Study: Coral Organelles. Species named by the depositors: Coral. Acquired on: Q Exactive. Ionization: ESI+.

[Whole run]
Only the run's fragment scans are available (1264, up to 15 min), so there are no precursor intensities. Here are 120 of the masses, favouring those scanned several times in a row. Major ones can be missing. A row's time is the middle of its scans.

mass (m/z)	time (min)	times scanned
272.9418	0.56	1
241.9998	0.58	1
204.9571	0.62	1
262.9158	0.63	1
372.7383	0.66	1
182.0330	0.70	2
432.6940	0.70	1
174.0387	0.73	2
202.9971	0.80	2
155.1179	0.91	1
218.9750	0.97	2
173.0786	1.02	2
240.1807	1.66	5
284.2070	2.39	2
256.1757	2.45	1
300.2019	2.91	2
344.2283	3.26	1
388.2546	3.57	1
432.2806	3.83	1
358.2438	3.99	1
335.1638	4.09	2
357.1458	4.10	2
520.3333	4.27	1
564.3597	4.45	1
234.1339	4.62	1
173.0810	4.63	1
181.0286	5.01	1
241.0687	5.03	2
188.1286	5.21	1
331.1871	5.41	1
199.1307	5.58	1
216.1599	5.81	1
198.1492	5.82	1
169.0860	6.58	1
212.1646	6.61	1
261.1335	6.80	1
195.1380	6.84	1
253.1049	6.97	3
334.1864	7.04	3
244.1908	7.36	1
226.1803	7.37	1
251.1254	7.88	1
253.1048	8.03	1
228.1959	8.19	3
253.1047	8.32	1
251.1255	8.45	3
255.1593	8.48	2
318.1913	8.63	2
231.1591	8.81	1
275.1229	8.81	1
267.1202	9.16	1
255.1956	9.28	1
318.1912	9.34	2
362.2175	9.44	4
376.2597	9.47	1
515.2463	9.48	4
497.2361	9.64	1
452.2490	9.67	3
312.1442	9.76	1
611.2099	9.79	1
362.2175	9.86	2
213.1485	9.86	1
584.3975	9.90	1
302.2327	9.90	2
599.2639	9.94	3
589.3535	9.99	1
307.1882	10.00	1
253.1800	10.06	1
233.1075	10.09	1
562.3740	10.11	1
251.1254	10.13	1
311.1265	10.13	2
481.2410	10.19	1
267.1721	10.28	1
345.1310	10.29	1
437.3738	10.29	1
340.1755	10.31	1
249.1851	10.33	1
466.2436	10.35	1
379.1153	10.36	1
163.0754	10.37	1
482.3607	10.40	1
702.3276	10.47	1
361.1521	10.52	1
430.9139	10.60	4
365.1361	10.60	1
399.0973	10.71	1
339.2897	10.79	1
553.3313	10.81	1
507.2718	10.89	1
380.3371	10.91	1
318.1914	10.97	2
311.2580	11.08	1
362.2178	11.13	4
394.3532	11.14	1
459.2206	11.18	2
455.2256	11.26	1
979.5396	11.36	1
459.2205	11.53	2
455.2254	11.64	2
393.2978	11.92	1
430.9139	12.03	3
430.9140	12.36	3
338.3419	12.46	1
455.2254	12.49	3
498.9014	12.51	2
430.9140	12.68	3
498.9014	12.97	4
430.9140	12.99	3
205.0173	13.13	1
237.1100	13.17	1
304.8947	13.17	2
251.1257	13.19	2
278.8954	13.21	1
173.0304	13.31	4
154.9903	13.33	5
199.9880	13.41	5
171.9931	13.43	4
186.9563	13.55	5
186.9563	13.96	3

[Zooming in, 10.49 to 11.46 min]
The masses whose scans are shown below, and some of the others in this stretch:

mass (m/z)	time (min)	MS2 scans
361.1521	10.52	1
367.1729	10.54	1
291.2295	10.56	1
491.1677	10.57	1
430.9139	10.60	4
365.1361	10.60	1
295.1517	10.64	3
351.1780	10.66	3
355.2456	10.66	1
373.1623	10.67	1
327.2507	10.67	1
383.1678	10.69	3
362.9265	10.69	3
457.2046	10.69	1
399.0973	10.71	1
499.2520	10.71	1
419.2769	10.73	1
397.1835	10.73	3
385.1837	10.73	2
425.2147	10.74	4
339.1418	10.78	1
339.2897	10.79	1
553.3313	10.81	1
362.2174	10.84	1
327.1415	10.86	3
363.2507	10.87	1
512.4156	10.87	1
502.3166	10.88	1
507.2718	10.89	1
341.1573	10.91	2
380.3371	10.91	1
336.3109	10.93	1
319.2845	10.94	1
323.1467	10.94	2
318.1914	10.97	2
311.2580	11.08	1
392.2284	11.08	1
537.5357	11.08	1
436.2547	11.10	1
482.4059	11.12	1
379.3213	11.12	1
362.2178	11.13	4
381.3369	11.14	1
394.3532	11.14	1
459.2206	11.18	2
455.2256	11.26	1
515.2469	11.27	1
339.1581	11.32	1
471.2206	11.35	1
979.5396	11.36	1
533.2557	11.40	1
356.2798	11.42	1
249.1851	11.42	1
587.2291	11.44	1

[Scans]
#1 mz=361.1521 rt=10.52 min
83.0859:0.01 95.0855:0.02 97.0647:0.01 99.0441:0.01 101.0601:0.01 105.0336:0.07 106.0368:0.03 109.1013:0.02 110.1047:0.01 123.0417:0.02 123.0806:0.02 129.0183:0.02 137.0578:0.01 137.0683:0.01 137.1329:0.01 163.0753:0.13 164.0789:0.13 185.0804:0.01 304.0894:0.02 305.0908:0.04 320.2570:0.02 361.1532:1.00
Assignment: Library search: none. Candidate ion formulas, none certain: C15H26N2O6P+, score 0.26. By mass alone: 137.1329 C10H17+, 129.0183 C5H5O4+, 109.1013 C8H13+, 101.0601 C5H9O2+, 99.0441 C5H7O2+, 97.0647 C6H9O+, 95.0855 C7H11+, 83.0859 C6H11+.

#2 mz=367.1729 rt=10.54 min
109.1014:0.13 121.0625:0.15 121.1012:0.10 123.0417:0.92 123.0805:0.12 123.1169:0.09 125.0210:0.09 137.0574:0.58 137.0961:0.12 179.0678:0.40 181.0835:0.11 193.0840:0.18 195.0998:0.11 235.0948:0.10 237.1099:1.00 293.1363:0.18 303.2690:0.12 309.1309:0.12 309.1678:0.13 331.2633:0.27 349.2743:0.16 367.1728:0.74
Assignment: Ion C17H28NaO7+, likely [M+Na]+ of C17H28O7; structure open.
Fragment ions: 367.1728 = C17H28NaO7+ (precursor) | 309.1678 = C15H26NaO5+ (C2H2O2 lost) | 309.1309 = C14H22NaO6+ (C3H6O lost) | 293.1363 = C14H22NaO5+ (C3H6O2 lost) | 237.1099 = C11H18NaO4+ | 235.0948 = C11H16NaO4+ | 195.0998 = C9H16NaO3+ | 193.0840 = C9H14NaO3+ | 181.0835 = C8H14NaO3+ | 179.0678 = C8H12NaO3+ | 137.0961 = C9H13O+ | 125.0210 = C4H6NaO3+ | 123.1169 = C9H15+ | 121.1012 = C9H13+ | 121.0625 = C6H10NaO+ | 109.1014 = C8H13+

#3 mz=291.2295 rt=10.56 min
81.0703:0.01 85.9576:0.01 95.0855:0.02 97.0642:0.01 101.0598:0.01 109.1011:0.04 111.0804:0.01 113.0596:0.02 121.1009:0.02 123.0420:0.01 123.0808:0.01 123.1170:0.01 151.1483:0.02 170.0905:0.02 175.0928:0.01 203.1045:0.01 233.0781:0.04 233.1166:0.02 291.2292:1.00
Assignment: Ion C17H32NaO2+, likely [M+Na]+ of C17H32O2; structure open. Another ion of the same compound would help confirm this.
Fragment ions: 291.2292 = C17H32NaO2+ (precursor) | 151.1483 = C11H19+ | 123.1170 = C9H15+ | 121.1009 = C9H13+ | 113.0596 = C6H9O2+ | 111.0804 = C7H11O+ | 109.1011 = C8H13+ | 101.0598 = C5H9O2+ | 97.0642 = C6H9O+ | 95.0855 = C7H11+ | 81.0703 = C6H9+

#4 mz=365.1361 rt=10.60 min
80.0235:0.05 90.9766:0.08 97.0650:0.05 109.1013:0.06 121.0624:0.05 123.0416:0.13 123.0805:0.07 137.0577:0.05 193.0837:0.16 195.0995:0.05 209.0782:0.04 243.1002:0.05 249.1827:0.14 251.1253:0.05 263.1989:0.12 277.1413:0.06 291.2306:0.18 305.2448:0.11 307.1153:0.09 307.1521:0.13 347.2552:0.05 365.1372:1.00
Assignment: Best ion formula, uncertain: C20H22NaO5+. This scan alone may not settle the call.

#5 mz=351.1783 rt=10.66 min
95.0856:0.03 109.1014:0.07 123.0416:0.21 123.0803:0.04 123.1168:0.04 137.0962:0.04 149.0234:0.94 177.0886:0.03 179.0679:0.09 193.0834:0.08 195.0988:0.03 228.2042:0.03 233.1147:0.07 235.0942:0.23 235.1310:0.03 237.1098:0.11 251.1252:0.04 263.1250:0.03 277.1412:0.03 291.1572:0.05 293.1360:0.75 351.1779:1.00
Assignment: Best ion formula, uncertain: C17H28NaO6+.
Fragment ions: 351.1779 = C17H28NaO6+ (precursor) | 293.1360 = C14H22NaO5+ (C3H6O lost) | 291.1572 = C15H24NaO4+ (C2H4O2 lost) | 251.1252 = C12H20NaO4+ | 237.1098 = C11H18NaO4+ | 235.0942 = C11H16NaO4+ | 233.1147 = C12H18NaO3+ | 193.0834 = C9H14NaO3+ | 179.0679 = C8H12NaO3+ | 149.0234 = C8H5O3+ | 137.0962 = C9H13O+ | 123.1168 = C9H15+ | 109.1014 = C8H13+

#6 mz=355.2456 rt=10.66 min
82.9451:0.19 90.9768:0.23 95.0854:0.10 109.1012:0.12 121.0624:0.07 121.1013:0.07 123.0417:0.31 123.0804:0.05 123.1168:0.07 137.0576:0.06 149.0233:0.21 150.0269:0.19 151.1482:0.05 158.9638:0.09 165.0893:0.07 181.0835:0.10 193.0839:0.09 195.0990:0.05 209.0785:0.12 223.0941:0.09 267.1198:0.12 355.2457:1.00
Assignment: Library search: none. No formula scored well. By mass alone: 151.1482 C11H19+, 123.1168 C9H15+, 121.1013 C9H13+, 109.1012 C8H13+, 95.0854 C7H11+.

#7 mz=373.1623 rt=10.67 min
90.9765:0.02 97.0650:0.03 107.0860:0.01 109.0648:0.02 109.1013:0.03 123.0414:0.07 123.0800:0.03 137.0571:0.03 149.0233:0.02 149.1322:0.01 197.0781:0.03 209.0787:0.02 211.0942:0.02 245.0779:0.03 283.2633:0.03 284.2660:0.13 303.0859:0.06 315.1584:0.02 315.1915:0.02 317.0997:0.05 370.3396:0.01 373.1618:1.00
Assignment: Best ion formula, uncertain: C19H26NaO6+. Another ion of the same compound would help confirm this.
Fragment ions: 373.1618 = C19H26NaO6+ (precursor) | 317.0997 = C15H18NaO6+ (C4H8 lost) | 315.1584 = C19H23O4+ | 245.0779 = C12H14NaO4+ | 211.0942 = C9H16NaO4+ | 209.0787 = C9H14NaO4+ | 197.0781 = C8H14NaO4+ | 149.1322 = C11H17+ | 149.0233 = C8H5O3+ | 109.1013 = C8H13+ | 109.0648 = C7H9O+ | 107.0860 = C8H11+ | 97.0650 = C6H9O+

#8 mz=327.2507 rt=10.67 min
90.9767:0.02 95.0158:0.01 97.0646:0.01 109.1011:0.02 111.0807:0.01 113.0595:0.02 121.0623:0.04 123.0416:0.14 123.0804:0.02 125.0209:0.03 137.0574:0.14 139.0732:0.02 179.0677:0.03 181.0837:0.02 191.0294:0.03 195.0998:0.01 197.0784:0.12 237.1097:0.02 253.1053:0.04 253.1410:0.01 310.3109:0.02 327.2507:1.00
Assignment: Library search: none. No formula scored well. By mass alone: 113.0595 C6H9O2+, 111.0807 C7H11O+, 109.1011 C8H13+, 97.0646 C6H9O+.

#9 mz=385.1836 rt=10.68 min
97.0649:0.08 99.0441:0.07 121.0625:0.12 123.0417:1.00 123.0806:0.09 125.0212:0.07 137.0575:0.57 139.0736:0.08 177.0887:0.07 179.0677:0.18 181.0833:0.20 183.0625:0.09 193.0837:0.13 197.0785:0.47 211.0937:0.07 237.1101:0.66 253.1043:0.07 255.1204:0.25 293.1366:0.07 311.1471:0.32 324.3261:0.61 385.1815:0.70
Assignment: Best ion formula, uncertain: C17H30NaO8+.
Fragment ions: 385.1815 = C17H30NaO8+ (precursor) | 311.1471 = C14H24NaO6+ (C3H6O2 lost) | 293.1366 = C14H22NaO5+ (C3H8O3 lost) | 255.1204 = C11H20NaO5+ | 253.1043 = C11H18NaO5+ | 237.1101 = C11H18NaO4+ | 211.0937 = C9H16NaO4+ | 197.0785 = C8H14NaO4+ | 193.0837 = C9H14NaO3+ | 183.0625 = C7H12NaO4+ | 181.0833 = C8H14NaO3+ | 179.0677 = C8H12NaO3+ | 177.0887 = C9H14NaO2+ | 139.0736 = C6H12NaO2+ | 125.0212 = C4H6NaO3+ | 121.0625 = C6H10NaO+ | 99.0441 = C5H7O2+ | 97.0649 = C6H9O+

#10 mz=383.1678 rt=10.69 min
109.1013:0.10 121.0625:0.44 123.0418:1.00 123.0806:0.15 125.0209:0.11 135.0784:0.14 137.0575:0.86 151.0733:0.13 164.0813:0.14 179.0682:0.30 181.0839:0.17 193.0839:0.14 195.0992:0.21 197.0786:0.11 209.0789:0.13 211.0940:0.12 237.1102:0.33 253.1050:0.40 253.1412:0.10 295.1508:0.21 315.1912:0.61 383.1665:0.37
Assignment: Ion C17H28NaO8+, likely [M+Na]+ of C17H28O8; structure open.
Fragment ions: 383.1665 = C17H28NaO8+ (precursor) | 295.1508 = C14H24NaO5+ (C3H4O3 lost) | 253.1412 = C12H22NaO4+ | 253.1050 = C11H18NaO5+ | 237.1102 = C11H18NaO4+ | 211.0940 = C9H16NaO4+ | 209.0789 = C9H14NaO4+ | 197.0786 = C8H14NaO4+ | 195.0992 = C9H16NaO3+ | 193.0839 = C9H14NaO3+ | 181.0839 = C8H14NaO3+ | 179.0682 = C8H12NaO3+ | 151.0733 = C7H12NaO2+ | 135.0784 = C7H12NaO+ | 125.0209 = C4H6NaO3+ | 121.0625 = C6H10NaO+ | 109.1013 = C8H13+

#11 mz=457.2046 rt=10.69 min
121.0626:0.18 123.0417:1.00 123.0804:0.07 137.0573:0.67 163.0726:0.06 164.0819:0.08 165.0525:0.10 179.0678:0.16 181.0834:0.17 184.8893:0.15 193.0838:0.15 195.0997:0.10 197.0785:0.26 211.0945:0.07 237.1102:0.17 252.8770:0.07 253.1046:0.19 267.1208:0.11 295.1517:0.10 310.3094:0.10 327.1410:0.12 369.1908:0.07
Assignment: Ion C20H34NaO10+, likely [M+Na]+ of C20H34O10; structure open.
Fragment ions: 369.1908 = C19H29O7+ | 327.1410 = C14H24NaO7+ | 295.1517 = C14H24NaO5+ | 267.1208 = C12H20NaO5+ | 253.1046 = C11H18NaO5+ | 237.1102 = C11H18NaO4+ | 211.0945 = C9H16NaO4+ | 197.0785 = C8H14NaO4+ | 195.0997 = C9H16NaO3+ | 193.0838 = C9H14NaO3+ | 181.0834 = C8H14NaO3+ | 179.0678 = C8H12NaO3+ | 165.0525 = C7H10NaO3+ | 163.0726 = C8H12NaO2+ | 121.0626 = C6H10NaO+

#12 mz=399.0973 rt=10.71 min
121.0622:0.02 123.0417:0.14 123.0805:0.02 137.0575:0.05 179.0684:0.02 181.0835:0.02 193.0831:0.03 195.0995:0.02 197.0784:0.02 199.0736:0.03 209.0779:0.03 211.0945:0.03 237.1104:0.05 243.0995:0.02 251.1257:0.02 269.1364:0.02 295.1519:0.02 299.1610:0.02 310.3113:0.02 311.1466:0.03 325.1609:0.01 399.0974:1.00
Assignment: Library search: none. No formula scored well.

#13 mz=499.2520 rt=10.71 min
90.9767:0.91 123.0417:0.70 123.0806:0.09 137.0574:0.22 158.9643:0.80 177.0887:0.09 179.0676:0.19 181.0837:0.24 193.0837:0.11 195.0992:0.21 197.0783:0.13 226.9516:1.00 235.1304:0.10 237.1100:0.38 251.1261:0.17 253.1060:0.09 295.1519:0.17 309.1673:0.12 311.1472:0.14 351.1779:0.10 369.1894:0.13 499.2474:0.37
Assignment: Best ion formula, uncertain: C23H40NaO10+.
Fragment ions: 499.2474 = C23H40NaO10+ (precursor) | 369.1894 = C17H30NaO7+ | 351.1779 = C17H28NaO6+ | 311.1472 = C14H24NaO6+ | 309.1673 = C15H26NaO5+ | 295.1519 = C14H24NaO5+ | 251.1261 = C12H20NaO4+ | 237.1100 = C11H18NaO4+ | 235.1304 = C12H20NaO3+ | 197.0783 = C8H14NaO4+ | 195.0992 = C9H16NaO3+ | 193.0837 = C9H14NaO3+ | 181.0837 = C8H14NaO3+ | 179.0676 = C8H12NaO3+ | 177.0887 = C9H14NaO2+

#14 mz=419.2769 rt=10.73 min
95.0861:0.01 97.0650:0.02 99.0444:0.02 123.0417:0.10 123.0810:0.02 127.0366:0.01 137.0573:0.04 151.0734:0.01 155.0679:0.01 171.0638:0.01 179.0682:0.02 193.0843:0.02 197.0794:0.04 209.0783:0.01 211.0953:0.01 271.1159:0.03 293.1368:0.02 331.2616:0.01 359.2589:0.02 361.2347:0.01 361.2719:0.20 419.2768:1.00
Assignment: Best ion formula, uncertain: C23H40NaO5+. This scan alone may not settle the call.
Fragment ions: 419.2768 = C23H40NaO5+ (precursor) | 361.2719 = C21H38NaO3+ (C2H2O2 lost) | 361.2347 = C20H34NaO4+ (C3H6O lost) | 359.2589 = C23H35O3+ | 331.2616 = C20H36NaO2+ (C3H4O3 lost) | 293.1368 = C14H22NaO5+ | 209.0783 = C9H14NaO4+ | 197.0794 = C8H14NaO4+ | 193.0843 = C9H14NaO3+ | 179.0682 = C8H12NaO3+ | 171.0638 = C6H12NaO4+ | 155.0679 = C6H12NaO3+ | 151.0734 = C7H12NaO2+ | 127.0366 = C4H8NaO3+ | 99.0444 = C5H7O2+ | 97.0650 = C6H9O+ | 95.0861 = C7H11+

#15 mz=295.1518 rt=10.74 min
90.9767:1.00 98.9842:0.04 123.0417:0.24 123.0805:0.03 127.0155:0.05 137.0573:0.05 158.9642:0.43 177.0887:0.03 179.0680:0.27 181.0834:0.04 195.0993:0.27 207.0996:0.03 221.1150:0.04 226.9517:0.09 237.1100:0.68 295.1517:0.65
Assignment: Best ion formula, uncertain: C14H24NaO5+.
Fragment ions: 295.1517 = C14H24NaO5+ (precursor) | 237.1100 = C11H18NaO4+ (C3H6O lost) | 195.0993 = C9H16NaO3+ | 179.0680 = C8H12NaO3+

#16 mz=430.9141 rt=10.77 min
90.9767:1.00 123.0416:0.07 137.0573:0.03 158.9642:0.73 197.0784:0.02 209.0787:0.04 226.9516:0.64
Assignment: Likely salt cluster ion.

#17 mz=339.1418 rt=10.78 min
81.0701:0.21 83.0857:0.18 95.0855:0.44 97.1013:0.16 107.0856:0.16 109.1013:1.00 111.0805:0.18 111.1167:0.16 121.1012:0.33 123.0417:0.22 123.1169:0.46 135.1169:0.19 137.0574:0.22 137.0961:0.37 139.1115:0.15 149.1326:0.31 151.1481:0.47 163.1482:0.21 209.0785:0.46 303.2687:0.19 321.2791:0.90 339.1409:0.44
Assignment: Ion C15H24NaO7+, likely [M+Na]+ of C15H24O7; structure open.
Fragment ions: 339.1409 = C15H24NaO7+ (precursor) | 209.0785 = C9H14NaO4+ | 163.1482 = C12H19+ | 151.1481 = C11H19+ | 149.1326 = C11H17+ | 139.1115 = C9H15O+ | 137.0961 = C9H13O+ | 135.1169 = C10H15+ | 123.1169 = C9H15+ | 121.1012 = C9H13+ | 111.1167 = C8H15+ | 111.0805 = C7H11O+ | 109.1013 = C8H13+ | 107.0856 = C8H11+ | 97.1013 = C7H13+ | 95.0855 = C7H11+ | 83.0857 = C6H11+ | 81.0701 = C6H9+

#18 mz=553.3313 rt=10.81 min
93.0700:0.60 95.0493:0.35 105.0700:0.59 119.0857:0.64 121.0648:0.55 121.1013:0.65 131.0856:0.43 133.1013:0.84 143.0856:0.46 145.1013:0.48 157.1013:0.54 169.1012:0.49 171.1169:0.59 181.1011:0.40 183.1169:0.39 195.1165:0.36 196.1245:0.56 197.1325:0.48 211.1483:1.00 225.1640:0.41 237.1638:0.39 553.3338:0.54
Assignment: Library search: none. Candidate ion formulas, none certain: C37H45O4+, score 0.78. The first would be C37H44O4 as [M+H]+. If C37H45O4+: assigned product ions: 237.1638 C18H21+, 225.1640 C17H21+, 211.1483 C16H19+, 197.1325 C15H17+, 195.1165 C15H15+, 183.1169 C14H15+, 181.1011 C14H13+, 171.1169 C13H15+, 169.1012 C13H13+, 157.1013 C12H13+, 145.1013 C11H13+, 143.0856 C11H11+, 133.1013 C10H13+, 131.0856 C10H11+, 121.1013 C9H13+, 121.0648 C8H9O+, 119.0857 C9H11+, 105.0700 C8H9+, 95.0493 C6H7O+, 93.0700 C7H9+.

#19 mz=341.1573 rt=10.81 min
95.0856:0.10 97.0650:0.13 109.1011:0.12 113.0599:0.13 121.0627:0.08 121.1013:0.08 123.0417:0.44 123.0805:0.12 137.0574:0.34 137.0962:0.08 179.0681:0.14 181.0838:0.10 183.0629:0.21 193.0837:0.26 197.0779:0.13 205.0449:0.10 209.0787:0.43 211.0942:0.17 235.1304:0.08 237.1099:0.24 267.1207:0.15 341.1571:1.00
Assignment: Ion C15H26NaO7+, likely [M+Na]+ of C15H26O7; structure open.
Fragment ions: 341.1571 = C15H26NaO7+ (precursor) | 267.1207 = C12H20NaO5+ (C3H6O2 lost) | 237.1099 = C11H18NaO4+ | 235.1304 = C12H20NaO3+ | 211.0942 = C9H16NaO4+ | 209.0787 = C9H14NaO4+ | 197.0779 = C8H14NaO4+ | 193.0837 = C9H14NaO3+ | 183.0629 = C7H12NaO4+ | 181.0838 = C8H14NaO3+ | 179.0681 = C8H12NaO3+ | 137.0962 = C9H13O+ | 121.1013 = C9H13+ | 121.0627 = C6H10NaO+ | 113.0599 = C6H9O2+ | 109.1011 = C8H13+ | 97.0650 = C6H9O+ | 95.0856 = C7H11+

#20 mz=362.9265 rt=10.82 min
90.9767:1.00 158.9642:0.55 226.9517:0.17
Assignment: Likely salt cluster ion.

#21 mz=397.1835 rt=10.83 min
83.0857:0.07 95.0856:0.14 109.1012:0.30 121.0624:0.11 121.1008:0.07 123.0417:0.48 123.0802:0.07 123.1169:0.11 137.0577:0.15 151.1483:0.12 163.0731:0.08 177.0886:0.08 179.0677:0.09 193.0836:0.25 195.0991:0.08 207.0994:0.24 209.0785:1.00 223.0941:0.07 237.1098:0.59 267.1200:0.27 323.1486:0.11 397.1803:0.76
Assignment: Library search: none. Candidate ion formulas, none certain: C18H30NaO8+, score 0.30. By mass alone: 151.1483 C11H19+, 123.1169 C9H15+, 121.1008 C9H13+, 109.1012 C8H13+, 95.0856 C7H11+, 83.0857 C6H11+.

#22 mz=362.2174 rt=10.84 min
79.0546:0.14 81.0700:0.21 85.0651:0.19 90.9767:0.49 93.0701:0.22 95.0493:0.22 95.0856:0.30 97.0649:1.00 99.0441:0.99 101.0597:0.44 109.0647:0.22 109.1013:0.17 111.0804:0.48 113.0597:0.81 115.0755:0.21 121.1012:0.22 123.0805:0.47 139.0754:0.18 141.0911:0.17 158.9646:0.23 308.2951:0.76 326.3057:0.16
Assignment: Ion C17H32NO7+, likely [M+NH4]+ of C17H28O7; structure open.
Fragment ions: 141.0911 = C8H13O2+ | 139.0754 = C8H11O2+ | 121.1012 = C9H13+ | 115.0755 = C6H11O2+ | 113.0597 = C6H9O2+ | 111.0804 = C7H11O+ | 109.1013 = C8H13+ | 109.0647 = C7H9O+ | 101.0597 = C5H9O2+ | 99.0441 = C5H7O2+ | 97.0649 = C6H9O+ | 95.0856 = C7H11+ | 95.0493 = C6H7O+ | 93.0701 = C7H9+ | 85.0651 = C5H9O+ | 81.0700 = C6H9+ | 79.0546 = C6H7+

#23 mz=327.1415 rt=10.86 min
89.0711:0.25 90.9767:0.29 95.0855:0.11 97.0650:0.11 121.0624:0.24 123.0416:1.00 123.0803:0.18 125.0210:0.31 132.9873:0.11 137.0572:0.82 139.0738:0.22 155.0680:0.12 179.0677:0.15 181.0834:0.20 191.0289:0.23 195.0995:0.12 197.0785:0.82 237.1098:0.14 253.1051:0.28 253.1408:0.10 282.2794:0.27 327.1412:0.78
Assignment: Ion C14H24NaO7+, likely [M+Na]+ of C14H24O7; structure open.
Fragment ions: 327.1412 = C14H24NaO7+ (precursor) | 253.1408 = C12H22NaO4+ (C2H2O3 lost) | 253.1051 = C11H18NaO5+ (C3H6O2 lost) | 237.1098 = C11H18NaO4+ (C3H6O3 lost) | 197.0785 = C8H14NaO4+ | 195.0995 = C9H16NaO3+ | 181.0834 = C8H14NaO3+ | 179.0677 = C8H12NaO3+ | 155.0680 = C6H12NaO3+ | 139.0738 = C6H12NaO2+ | 125.0210 = C4H6NaO3+ | 121.0624 = C6H10NaO+ | 97.0650 = C6H9O+ | 95.0855 = C7H11+

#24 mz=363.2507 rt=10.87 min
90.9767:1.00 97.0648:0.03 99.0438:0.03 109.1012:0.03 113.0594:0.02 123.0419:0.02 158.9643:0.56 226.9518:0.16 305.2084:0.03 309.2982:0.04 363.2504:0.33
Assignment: The ion is C20H36NaO4+. Much of the strong signal is not assigned to this ion.

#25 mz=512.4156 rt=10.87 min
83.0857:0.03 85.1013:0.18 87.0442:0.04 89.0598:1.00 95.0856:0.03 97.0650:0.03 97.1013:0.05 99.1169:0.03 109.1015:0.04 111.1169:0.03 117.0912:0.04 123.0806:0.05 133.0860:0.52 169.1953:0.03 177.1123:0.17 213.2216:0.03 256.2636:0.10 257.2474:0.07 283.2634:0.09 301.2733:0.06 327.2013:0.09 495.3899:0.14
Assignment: Tentatively Dodecylheptaglycol, CCCCCCCCCCCCOCCOCCOCCOCCOCCOCCOCCO or a related isomer (C26H54O8, [M+NH4]+).
Fragment ions: 495.3899 = C26H55O8+ (NH3 lost) | 327.2013 = C14H31O8+ | 257.2474 = C16H33O2+ | 256.2636 = C16H34NO+ | 177.1123 = C8H17O4+ | 133.0860 = C6H13O3+ | 97.1013 = C7H13+ | 89.0598 = C4H9O2+ | 85.1013 = C6H13+

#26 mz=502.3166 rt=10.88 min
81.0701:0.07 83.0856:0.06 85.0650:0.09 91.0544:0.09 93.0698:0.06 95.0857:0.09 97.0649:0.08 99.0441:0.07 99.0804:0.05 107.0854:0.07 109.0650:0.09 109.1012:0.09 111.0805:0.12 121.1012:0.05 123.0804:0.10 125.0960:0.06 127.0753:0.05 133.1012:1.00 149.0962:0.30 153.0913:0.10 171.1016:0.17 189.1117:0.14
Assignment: Likely CCCc1ccc(C2OC(C(O)CO)C3OC(c4ccc(CCC)cc4)OC(CCC)C3O2)cc1 (C29H40O6, [M+NH4]+). Class: Benzene and substituted derivatives.
Fragment ions: 189.1117 = C9H17O4+ | 171.1016 = C9H15O3+ | 153.0913 = C9H13O2+ | 149.0962 = C10H13O+ | 133.1012 = C10H13+ | 127.0753 = C7H11O2+ | 125.0960 = C8H13O+ | 121.1012 = C9H13+ | 111.0805 = C7H11O+ | 109.1012 = C8H13+ | 109.0650 = C7H9O+ | 107.0854 = C8H11+ | 99.0804 = C6H11O+ | 99.0441 = C5H7O2+ | 97.0649 = C6H9O+ | 95.0857 = C7H11+ | 93.0698 = C7H9+ | 91.0544 = C7H7+ benzyl/tropylium | 85.0650 = C5H9O+ | 83.0856 = C6H11+ | 81.0701 = C6H9+
Chance of each structure for C29H40O6 [M+NH4]+: CCCc1ccc(C2OC(C(O)CO)C3OC(c4ccc(CCC)cc4)OC(CCC)C3O2)cc1 (0.77) | not listed (0.23)

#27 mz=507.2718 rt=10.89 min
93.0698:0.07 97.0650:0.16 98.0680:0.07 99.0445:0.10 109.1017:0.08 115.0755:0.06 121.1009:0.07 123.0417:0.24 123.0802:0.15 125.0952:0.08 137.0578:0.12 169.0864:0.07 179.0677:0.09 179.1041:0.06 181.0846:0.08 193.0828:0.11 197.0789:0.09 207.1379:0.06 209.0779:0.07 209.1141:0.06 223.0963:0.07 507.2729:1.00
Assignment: Appears at about the same time as scan 26, and the two masses fit one molecule, C29H40O6, as [M+NH4]+ there and [M+Na]+ here. The ion is then C29H40NaO6+.
Fragment ions: 507.2729 = C29H40NaO6+ (precursor) | 223.0963 = C12H15O4+ | 209.1141 = C10H18NaO3+ | 209.0779 = C9H14NaO4+ | 207.1379 = C13H19O2+ | 197.0789 = C8H14NaO4+ | 193.0828 = C9H14NaO3+ | 181.0846 = C8H14NaO3+ | 179.1041 = C9H16NaO2+ | 179.0677 = C8H12NaO3+ | 169.0864 = C9H13O3+ | 125.0952 = C8H13O+ | 121.1009 = C9H13+ | 115.0755 = C6H11O2+ | 109.1017 = C8H13+ | 99.0445 = C5H7O2+ | 97.0650 = C6H9O+ | 93.0698 = C7H9+

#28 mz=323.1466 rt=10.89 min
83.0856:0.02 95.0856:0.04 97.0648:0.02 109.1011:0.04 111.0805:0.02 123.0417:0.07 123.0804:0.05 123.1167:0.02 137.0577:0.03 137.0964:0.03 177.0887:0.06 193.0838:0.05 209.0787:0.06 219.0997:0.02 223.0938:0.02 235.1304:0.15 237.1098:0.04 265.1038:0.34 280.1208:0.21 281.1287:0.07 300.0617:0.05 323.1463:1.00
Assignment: Ion C15H24NaO6+, likely [M+Na]+ of C15H24O6; structure open.

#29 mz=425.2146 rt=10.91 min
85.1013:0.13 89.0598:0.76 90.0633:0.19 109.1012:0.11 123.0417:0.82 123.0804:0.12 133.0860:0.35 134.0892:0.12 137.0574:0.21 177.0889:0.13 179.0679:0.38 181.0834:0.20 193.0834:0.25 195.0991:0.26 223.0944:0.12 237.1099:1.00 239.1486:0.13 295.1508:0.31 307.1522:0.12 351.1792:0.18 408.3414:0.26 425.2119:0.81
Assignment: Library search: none. Candidate ion formulas, none certain: C20H34NaO8+, score 0.21. By mass alone: 133.0860 C6H13O3+, 109.1012 C8H13+, 89.0598 C4H9O2+, 85.1013 C6H13+.

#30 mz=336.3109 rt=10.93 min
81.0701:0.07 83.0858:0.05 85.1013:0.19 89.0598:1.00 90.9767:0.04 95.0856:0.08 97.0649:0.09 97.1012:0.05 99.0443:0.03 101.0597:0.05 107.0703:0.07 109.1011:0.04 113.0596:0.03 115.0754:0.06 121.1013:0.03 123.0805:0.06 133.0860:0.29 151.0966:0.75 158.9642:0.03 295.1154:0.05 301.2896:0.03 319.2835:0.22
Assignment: Tentatively Triethylene Glycol Monododecyl Ether, CCCCCCCCCCCCOCCOCCOCCO or a related isomer (C18H38O4, [M+NH4]+). Class: Organooxygen compounds.
Fragment ions: 319.2835 = C18H39O4+ (NH3 lost) | 151.0966 = C6H15O4+ | 115.0754 = C6H11O2+ | 109.1011 = C8H13+ | 107.0703 = C4H11O3+ | 101.0597 = C5H9O2+ | 97.1012 = C7H13+ | 97.0649 = C6H9O+ | 95.0856 = C7H11+ | 85.1013 = C6H13+ | 83.0858 = C6H11+ | 81.0701 = C6H9+

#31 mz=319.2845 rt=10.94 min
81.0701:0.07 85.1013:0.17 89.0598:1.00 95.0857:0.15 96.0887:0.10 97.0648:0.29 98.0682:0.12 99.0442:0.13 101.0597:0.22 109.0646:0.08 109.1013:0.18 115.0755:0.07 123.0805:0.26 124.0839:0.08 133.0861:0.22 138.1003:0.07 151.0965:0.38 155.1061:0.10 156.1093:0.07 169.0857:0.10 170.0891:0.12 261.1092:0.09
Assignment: Elutes with scan 30, and together they fit one molecule, C18H38O4, as [M+NH4]+ there and [M+H]+ here. The ion is then C18H39O4+.
Fragment ions: 155.1061 = C9H15O2+ | 151.0965 = C6H15O4+ | 115.0755 = C6H11O2+ | 109.1013 = C8H13+ | 109.0646 = C7H9O+ | 101.0597 = C5H9O2+ | 99.0442 = C5H7O2+ | 97.0648 = C6H9O+ | 95.0857 = C7H11+ | 85.1013 = C6H13+ | 81.0701 = C6H9+

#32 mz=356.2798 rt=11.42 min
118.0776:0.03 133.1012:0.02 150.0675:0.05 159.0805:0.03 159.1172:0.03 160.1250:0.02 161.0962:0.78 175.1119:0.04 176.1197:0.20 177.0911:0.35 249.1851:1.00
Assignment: Best ion formula, uncertain: C20H38NO4+.
Fragment ions: 177.0911 = C11H13O2+ | 176.1197 = C12H16O+• | 175.1119 = C12H15O+ | 161.0962 = C11H13O+

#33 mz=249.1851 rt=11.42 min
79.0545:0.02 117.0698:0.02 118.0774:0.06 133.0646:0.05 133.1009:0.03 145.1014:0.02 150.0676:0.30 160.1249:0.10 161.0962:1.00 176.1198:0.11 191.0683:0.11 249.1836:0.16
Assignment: The ion is C16H25O2+. Possibly formed in the source.
Fragment ions: 249.1836 = C16H25O2+ (precursor) | 176.1198 = C12H16O+• | 161.0962 = C11H13O+ (C5H12O lost) | 150.0676 = C9H10O2+• | 133.0646 = C9H9O+

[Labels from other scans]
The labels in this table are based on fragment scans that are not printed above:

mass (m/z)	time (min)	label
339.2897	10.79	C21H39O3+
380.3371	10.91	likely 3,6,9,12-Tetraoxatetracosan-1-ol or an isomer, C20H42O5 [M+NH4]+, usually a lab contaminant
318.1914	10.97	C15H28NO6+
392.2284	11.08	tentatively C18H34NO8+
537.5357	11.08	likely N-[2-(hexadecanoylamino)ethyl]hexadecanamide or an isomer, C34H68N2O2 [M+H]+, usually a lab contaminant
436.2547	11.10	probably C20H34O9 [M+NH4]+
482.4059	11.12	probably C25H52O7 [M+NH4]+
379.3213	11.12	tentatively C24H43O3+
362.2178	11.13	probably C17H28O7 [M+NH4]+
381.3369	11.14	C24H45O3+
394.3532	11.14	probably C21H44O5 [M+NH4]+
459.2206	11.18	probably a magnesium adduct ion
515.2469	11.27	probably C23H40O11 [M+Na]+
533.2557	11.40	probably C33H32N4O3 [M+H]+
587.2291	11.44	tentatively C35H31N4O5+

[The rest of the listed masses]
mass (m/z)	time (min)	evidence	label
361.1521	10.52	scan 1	not assigned
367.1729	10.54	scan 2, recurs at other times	probably C17H28O7 [M+Na]+ (perhaps background, or a peak's tail)
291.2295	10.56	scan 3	probably C17H32O2 [M+Na]+
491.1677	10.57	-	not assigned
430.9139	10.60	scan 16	probably a salt cluster ion
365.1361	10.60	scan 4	tentatively C20H22NaO5+
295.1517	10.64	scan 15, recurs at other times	tentatively C14H24NaO5+ (perhaps background, or a peak's tail)
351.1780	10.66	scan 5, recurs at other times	tentatively C17H28NaO6+ (perhaps background, or a peak's tail)
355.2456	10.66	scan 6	not assigned
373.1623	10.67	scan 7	tentatively C19H26NaO6+
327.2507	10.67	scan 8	not assigned
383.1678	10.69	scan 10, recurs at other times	probably C17H28O8 [M+Na]+ (perhaps background, or a peak's tail)
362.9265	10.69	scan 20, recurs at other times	probably a salt cluster ion (perhaps background, or a peak's tail)
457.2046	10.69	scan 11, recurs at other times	probably C20H34O10 [M+Na]+ (perhaps background, or a peak's tail)
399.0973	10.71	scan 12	not assigned
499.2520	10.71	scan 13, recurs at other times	tentatively C23H40NaO10+ (perhaps background, or a peak's tail)
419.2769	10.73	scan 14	tentatively C23H40NaO5+
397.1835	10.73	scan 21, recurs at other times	not assigned (perhaps background, or a peak's tail)
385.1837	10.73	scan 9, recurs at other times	tentatively C17H30NaO8+ (perhaps background, or a peak's tail)
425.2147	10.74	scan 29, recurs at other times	not assigned (perhaps background, or a peak's tail)
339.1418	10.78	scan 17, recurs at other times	probably C15H24O7 [M+Na]+ (perhaps background, or a peak's tail)
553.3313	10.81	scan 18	not assigned
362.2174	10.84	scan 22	probably C17H28O7 [M+NH4]+
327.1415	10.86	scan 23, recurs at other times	probably C14H24O7 [M+Na]+ (perhaps background, or a peak's tail)
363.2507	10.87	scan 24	probably C20H36NaO4+ (the spectrum may be mixed)
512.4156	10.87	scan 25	tentatively Dodecylheptaglycol or an isomer, C26H54O8 [M+NH4]+, usually a lab contaminant
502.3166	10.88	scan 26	likely CCCc1ccc(C2OC(C(O)CO)C3OC(c4ccc(CCC)cc4)OC(CCC)C3O2)cc1, C29H40O6 [M+NH4]+
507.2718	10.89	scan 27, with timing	probably [M+Na]+ of the molecule that gives 502.3166 (C29H40O6)
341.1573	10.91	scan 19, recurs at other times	probably C15H26O7 [M+Na]+ (perhaps background, or a peak's tail)
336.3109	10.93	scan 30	tentatively Triethylene Glycol Monododecyl Ether or an isomer, C18H38O4 [M+NH4]+, usually a lab contaminant
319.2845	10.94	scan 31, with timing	probably [M+H]+ of the molecule that gives 336.3109 (tentatively Triethylene Glycol Monododecyl Ether or an isomer), usually a lab contaminant
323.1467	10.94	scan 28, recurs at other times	probably C15H24O6 [M+Na]+ (perhaps background, or a peak's tail)
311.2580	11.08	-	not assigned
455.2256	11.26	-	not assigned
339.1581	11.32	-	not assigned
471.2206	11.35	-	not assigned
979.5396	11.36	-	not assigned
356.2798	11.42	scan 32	tentatively C20H38NO4+
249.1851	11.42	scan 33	C16H25O2+

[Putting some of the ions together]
- At 10.88 min, 2 masses probably come from one molecule, likely CCCc1ccc(C2OC(C(O)CO)C3OC(c4ccc(CCC)cc4)OC(CCC)C3O2)cc1 (C29H40O6): 502.3166 [M+NH4]+ and 507.2718 [M+Na]+.
- At 10.93 min, 2 masses probably come from one molecule, tentatively Triethylene Glycol Monododecyl Ether or an isomer (C18H38O4), usually a lab contaminant: 336.3109 [M+NH4]+ and 319.2845 [M+H]+.